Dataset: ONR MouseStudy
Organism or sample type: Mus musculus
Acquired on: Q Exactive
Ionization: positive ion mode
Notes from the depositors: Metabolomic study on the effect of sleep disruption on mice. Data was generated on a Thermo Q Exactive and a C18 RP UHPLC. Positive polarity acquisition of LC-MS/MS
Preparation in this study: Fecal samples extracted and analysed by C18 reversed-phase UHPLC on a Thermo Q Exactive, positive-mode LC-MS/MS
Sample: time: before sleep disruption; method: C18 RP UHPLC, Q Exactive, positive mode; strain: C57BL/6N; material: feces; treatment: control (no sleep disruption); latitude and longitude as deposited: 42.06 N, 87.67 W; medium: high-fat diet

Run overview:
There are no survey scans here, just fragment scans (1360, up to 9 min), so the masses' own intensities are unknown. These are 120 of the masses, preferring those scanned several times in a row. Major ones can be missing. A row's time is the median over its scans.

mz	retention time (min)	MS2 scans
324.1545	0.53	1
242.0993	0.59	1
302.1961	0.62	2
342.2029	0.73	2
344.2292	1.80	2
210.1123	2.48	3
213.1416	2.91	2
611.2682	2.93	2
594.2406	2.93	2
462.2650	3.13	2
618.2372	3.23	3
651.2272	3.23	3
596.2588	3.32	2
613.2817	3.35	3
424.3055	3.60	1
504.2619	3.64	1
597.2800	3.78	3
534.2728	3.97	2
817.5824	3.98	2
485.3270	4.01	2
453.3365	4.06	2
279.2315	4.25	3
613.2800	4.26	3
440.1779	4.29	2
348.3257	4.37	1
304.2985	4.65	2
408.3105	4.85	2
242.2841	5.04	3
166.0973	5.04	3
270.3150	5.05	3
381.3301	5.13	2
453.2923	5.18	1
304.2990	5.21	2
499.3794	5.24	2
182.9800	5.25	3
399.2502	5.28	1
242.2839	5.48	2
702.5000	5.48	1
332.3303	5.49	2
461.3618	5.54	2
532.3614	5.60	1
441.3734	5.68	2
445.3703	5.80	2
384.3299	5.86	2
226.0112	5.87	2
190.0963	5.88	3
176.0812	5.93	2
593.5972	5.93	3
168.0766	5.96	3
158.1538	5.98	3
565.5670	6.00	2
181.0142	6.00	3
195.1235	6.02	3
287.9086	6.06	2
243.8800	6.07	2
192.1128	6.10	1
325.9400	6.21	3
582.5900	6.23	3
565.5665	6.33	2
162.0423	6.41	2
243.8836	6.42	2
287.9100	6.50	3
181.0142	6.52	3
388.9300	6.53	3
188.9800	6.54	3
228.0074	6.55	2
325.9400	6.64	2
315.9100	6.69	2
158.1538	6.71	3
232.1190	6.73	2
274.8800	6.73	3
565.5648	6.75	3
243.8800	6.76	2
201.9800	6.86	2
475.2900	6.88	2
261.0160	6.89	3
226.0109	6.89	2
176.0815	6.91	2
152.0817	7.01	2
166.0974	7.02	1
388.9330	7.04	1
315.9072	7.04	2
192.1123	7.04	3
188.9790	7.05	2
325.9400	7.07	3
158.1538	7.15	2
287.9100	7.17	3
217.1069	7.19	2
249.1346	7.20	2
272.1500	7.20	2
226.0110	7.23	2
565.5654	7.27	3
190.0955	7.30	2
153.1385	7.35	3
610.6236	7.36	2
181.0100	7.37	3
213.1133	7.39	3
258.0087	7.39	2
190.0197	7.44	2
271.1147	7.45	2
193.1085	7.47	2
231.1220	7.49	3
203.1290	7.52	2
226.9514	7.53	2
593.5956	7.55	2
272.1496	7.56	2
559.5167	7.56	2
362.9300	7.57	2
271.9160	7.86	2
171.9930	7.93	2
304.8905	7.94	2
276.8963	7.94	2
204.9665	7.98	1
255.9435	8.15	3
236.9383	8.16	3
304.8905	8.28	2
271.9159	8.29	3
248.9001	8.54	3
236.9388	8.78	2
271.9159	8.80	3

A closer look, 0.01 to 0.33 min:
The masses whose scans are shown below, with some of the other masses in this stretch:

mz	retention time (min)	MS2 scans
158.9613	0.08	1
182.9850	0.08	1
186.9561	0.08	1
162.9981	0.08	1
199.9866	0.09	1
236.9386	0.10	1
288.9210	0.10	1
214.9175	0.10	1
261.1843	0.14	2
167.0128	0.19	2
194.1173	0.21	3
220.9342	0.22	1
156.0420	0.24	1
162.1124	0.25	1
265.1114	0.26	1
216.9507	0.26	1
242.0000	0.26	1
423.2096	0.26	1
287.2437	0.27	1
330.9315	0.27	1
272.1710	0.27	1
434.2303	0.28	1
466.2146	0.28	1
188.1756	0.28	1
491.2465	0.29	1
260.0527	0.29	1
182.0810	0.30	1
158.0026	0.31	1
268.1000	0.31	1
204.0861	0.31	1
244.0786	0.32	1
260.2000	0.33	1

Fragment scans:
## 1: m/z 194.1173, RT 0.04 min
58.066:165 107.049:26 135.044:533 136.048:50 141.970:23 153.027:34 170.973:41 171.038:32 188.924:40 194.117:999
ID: [M]+ of C11H16NO2; best candidate, uncertain: (4-carboxyphenyl)methyl-trimethylazanium, C[N+](C)(C)Cc1ccc(C(=O)O)cc1. A better scan would help confirm this.
Ranked candidates for C11H16NO2 [M]+: (4-carboxyphenyl)methyl-trimethylazanium, C[N+](C)(C)Cc1ccc(C(=O)O)cc1 62%; (3-carboxyphenyl)methyl-trimethylazanium, C[N+](C)(C)Cc1cccc(C(=O)O)c1 3%; other 35%
Peak assignments: 194.117 C11H16NO2+ precursor; 135.044 C8H7O2+ (C3H9N lost); 107.049 C7H7O+ (C4H9NO lost); 58.066 C3H8N+ (C8H8O2 lost)

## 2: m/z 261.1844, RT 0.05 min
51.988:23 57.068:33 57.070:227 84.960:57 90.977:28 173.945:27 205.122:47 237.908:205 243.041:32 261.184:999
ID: Tentative composition C17H25O2+.

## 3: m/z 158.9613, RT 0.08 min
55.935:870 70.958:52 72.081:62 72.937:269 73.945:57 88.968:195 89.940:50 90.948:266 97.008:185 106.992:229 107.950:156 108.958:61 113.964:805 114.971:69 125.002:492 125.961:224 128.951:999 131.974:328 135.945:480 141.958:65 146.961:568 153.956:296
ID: Likely salt cluster ion.

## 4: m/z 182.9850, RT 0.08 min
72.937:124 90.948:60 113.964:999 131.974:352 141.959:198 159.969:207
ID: Likely inorganic or metal-containing ion.

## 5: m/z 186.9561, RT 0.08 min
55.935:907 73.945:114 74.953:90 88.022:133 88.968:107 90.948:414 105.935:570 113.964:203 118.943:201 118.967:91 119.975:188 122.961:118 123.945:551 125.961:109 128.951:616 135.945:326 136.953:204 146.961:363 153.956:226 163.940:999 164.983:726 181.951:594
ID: Likely inorganic or metal-containing ion.

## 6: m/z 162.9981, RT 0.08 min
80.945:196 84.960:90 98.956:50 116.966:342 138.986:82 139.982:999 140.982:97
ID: Likely inorganic or metal-containing ion.

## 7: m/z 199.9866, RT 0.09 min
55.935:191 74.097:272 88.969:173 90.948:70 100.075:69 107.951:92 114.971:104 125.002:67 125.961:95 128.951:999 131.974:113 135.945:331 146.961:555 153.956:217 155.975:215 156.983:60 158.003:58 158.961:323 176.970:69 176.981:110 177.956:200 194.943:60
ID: Likely inorganic or metal-containing ion.

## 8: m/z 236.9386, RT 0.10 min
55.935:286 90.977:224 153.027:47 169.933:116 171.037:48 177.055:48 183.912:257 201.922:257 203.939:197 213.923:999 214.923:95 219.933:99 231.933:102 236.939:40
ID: Likely inorganic or metal-containing ion.

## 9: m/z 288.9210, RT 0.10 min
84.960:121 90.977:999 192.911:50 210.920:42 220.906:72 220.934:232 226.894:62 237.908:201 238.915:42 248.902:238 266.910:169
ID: Likely inorganic or metal-containing ion.

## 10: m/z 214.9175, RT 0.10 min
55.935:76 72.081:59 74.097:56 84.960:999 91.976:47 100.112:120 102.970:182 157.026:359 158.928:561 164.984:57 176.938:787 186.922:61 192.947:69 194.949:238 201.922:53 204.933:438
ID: Likely inorganic or metal-containing ion.

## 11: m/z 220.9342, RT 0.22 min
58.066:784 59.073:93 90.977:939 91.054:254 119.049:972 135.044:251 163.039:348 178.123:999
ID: No formula scored well. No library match.

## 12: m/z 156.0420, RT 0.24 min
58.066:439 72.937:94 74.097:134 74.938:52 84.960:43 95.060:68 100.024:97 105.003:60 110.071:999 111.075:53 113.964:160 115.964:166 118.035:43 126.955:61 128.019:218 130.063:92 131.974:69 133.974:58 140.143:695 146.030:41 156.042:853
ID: Tentative composition C3H11NO4P+. This spectrum alone may not be enough to confirm it. Much of the strong signal is not assigned to this ion.

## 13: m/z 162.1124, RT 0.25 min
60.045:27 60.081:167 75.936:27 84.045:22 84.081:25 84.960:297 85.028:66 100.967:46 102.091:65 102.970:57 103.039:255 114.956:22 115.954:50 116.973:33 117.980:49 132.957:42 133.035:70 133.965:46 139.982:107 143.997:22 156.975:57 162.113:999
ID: Composition C7H16NO3+; not identified further.

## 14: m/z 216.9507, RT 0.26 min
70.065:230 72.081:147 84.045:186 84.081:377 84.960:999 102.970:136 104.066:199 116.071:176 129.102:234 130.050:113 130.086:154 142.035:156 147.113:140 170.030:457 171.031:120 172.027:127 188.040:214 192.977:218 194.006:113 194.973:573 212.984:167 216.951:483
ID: No formula scored well. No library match.

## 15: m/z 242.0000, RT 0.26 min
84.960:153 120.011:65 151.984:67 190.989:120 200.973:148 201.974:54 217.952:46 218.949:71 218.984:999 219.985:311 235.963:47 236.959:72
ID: Likely inorganic or metal-containing ion.

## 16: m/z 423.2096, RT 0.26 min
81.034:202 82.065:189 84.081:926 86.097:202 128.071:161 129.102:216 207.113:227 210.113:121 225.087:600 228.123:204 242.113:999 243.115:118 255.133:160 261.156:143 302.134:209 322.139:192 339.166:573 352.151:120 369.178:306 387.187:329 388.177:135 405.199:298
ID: C16H31N4O9+; most likely C16H30N4O9 as [M+H]+. No structure assigned. Class: Carboxylic acids and derivatives.
Ranked candidates for C16H30N4O9 [M+H]+: NC(=O)CC(NC(=O)C(N)CCCCNCC(=O)C(O)C(O)C(O)CO)C(=O)O (in silico) 17%; other 83%
Peak assignments: 405.199 C16H29N4O8+ (H2O lost); 387.187 C16H27N4O7+ (2 H2O lost); 369.178 C16H25N4O6+ (3 H2O lost); 352.151 C16H22N3O6+; 322.139 C15H20N3O5+; 302.134 C12H20N3O6+ (C4H11NO3 lost); 261.156 C10H21N4O4+ (C6H10O5 lost); 255.133 C12H19N2O4+ (C4H12N2O5 lost); 242.113 C10H16N3O4+ (C6H15NO5 lost); 228.123 C11H18NO4+ (C5H13N3O5 lost); 225.087 C10H13N2O4+; 210.113 C11H16NO3+; 207.113 C11H15N2O2+; 129.102 C6H13N2O+; 128.071 C6H10NO2+; 86.097 C5H12N+; 84.081 C5H10N+; 82.065 C5H8N+; 81.034 C5H5O+

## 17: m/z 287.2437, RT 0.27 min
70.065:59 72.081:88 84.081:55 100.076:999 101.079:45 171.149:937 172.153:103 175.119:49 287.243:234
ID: [M+H]+ of C14H30N4O2, probably N1,N12-Diacetylspermine, CC(=O)NCCCNCCCCNCCCNC(C)=O. Class: Carboximidic acids and derivatives.
Ranked candidates for C14H30N4O2 [M+H]+: N1,N12-Diacetylspermine, CC(=O)NCCCNCCCCNCCCNC(C)=O 72%; other 28%
Peak assignments: 287.243 C14H31N4O2+ precursor; 175.119 C6H15N4O2+ (C8H16 lost); 171.149 C9H19N2O+ (piece *CCCCNCCCNC(C)=O); 100.076 C5H10NO+ (piece *CCCNC(C)=O); 84.081 C5H10N+; 72.081 C4H10N+; 70.065 C4H8N+

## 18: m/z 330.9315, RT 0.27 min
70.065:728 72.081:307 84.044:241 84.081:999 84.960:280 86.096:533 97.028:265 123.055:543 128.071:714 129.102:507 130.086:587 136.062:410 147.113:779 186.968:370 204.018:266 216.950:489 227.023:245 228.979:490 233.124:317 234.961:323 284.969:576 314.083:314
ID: Low-mass fragments fit 86.096 C5H12N+, 84.081 C5H10N+, 84.044 C4H6NO+, 72.081 C4H10N+, 70.065 C4H8N+. Commonly read as 86.096 (leucine or isoleucine immonium), 84.081 (lysine or pipecolate immonium), 84.044 (glutamate or glutamine fragment), though other structures fit. No formula scored well. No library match.

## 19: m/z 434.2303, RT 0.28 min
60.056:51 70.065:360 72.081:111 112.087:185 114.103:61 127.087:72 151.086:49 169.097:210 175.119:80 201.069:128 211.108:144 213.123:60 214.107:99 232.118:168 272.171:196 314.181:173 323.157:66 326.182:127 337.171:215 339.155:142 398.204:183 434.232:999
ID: Low-mass fragments fit 72.081 C4H10N+, 70.065 C4H8N+. Commonly read as 70.065 (proline immonium), though other structures fit. No formula scored well. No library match.

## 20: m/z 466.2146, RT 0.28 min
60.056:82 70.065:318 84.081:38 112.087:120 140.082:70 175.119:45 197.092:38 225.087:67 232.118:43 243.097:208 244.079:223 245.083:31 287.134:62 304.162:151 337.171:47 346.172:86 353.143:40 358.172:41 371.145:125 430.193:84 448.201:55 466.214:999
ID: C17H32N5O10+; most likely C17H31N5O10 as [M+H]+. No structure assigned. Class: Carboxylic acids and derivatives.
Ranked candidates for C17H31N5O10 [M+H]+: N=C(N)NCCCC(NCC(=O)C(O)C(O)C(O)CO)C(=O)NC(CCC(=O)O)C(=O)O (in silico) 10%; NC(N)=NCCCC(NCC1(O)OCC(O)C(O)C1O)C(=O)NC(CCC(=O)O)C(=O)O (in silico) 7%; other 83%
Peak assignments: 466.214 C17H32N5O10+ precursor; 448.201 C17H30N5O9+ (H2O lost); 430.193 C17H28N5O8+ (2 H2O lost); 371.145 C16H23N2O8+; 337.171 C12H25N4O7+ (C5H7NO3 lost); 304.162 C11H22N5O5+ (C6H10O5 lost); 243.097 C10H15N2O5+; 225.087 C10H13N2O4+; 197.092 C9H13N2O3+; 175.119 C6H15N4O2+; 140.082 C6H10N3O+; 112.087 C5H10N3+; 84.081 C5H10N+; 70.065 C4H8N+

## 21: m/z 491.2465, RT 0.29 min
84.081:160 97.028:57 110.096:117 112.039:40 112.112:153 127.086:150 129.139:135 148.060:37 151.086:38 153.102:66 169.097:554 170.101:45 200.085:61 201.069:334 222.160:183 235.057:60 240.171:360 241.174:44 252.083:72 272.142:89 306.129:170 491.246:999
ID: Low-mass fragments fit 129.139 C7H17N2+, 112.112 C7H14N+, 112.039 C5H6NO2+, 110.096 C7H12N+, 84.081 C5H10N+. Commonly read as 84.081 (lysine or pipecolate immonium), though other structures fit. No formula scored well. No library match.

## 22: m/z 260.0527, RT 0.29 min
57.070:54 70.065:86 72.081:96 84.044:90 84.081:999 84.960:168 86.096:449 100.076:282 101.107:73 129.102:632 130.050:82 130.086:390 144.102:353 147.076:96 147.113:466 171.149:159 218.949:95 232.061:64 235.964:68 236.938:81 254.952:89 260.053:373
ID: Tentative composition C8H15KNO6+. Another ion of the same compound would help confirm this.
Peak assignments: 260.053 C8H15KNO6+ precursor; 130.086 C6H12NO2+ (C2H3KO4 lost); 130.050 C5H8NO3+ (C3H7KO3 lost); 100.076 C5H10NO+ (C3H5KO5 lost); 86.096 C5H12N+ (C3H3KO6 lost); 84.081 C5H10N+ (C3H5KO6 lost); 84.044 C4H6NO+ (C4H9KO5 lost); 72.081 C4H10N+ (C4H5KO6 lost); 70.065 C4H8N+ (C4H7KO6 lost); 57.070 C4H9+

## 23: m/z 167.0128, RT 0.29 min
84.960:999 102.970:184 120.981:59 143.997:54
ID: Likely inorganic or metal-containing ion.

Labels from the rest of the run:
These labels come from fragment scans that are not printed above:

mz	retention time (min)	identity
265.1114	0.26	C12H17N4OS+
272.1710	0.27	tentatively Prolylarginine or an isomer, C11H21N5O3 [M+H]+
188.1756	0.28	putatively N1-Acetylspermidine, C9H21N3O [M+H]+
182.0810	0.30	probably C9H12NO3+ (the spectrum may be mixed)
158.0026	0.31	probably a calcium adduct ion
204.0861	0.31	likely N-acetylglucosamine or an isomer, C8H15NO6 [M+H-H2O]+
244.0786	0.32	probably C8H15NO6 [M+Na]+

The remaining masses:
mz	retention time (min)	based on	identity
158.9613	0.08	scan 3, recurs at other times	probably a salt cluster ion (perhaps background, or a peak's tail)
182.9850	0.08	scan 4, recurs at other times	probably an inorganic or metal-containing ion (perhaps background, or a peak's tail)
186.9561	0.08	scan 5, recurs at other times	probably an inorganic or metal-containing ion (perhaps background, or a peak's tail)
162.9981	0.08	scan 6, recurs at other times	probably an inorganic or metal-containing ion (perhaps background, or a peak's tail)
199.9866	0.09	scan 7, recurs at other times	probably an inorganic or metal-containing ion (perhaps background, or a peak's tail)
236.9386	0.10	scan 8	probably an inorganic or metal-containing ion
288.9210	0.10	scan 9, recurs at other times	probably an inorganic or metal-containing ion (perhaps background, or a peak's tail)
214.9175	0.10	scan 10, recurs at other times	probably an inorganic or metal-containing ion (perhaps background, or a peak's tail)
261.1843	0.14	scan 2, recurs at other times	tentatively C17H25O2+ (perhaps background, or a peak's tail)
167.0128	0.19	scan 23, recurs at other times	probably an inorganic or metal-containing ion (perhaps background, or a peak's tail)
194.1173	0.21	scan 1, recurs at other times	tentatively (4-carboxyphenyl)methyl-trimethylazanium, C11H16NO2 [M]+, usually a lab contaminant (perhaps background, or a peak's tail)
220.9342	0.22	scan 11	unknown
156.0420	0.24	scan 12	tentatively C3H11NO4P+ (the spectrum may be mixed)
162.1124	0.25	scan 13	probably C7H16NO3+
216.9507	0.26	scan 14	unknown
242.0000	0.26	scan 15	probably an inorganic or metal-containing ion
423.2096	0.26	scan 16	probably C16H30N4O9 [M+H]+
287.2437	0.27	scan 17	likely N1,N12-Diacetylspermine, C14H30N4O2 [M+H]+
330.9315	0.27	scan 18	unknown
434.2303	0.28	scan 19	unknown
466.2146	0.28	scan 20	probably C17H31N5O10 [M+H]+
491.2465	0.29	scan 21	unknown
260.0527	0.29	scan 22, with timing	probably [M+K]+ of the molecule that gives 244.0786 (C8H15NO6)
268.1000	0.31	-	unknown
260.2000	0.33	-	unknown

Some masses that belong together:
- At 0.32 min, 2 masses probably come from one molecule, C8H15NO6: 244.0786 [M+Na]+ and 260.0527 [M+K]+.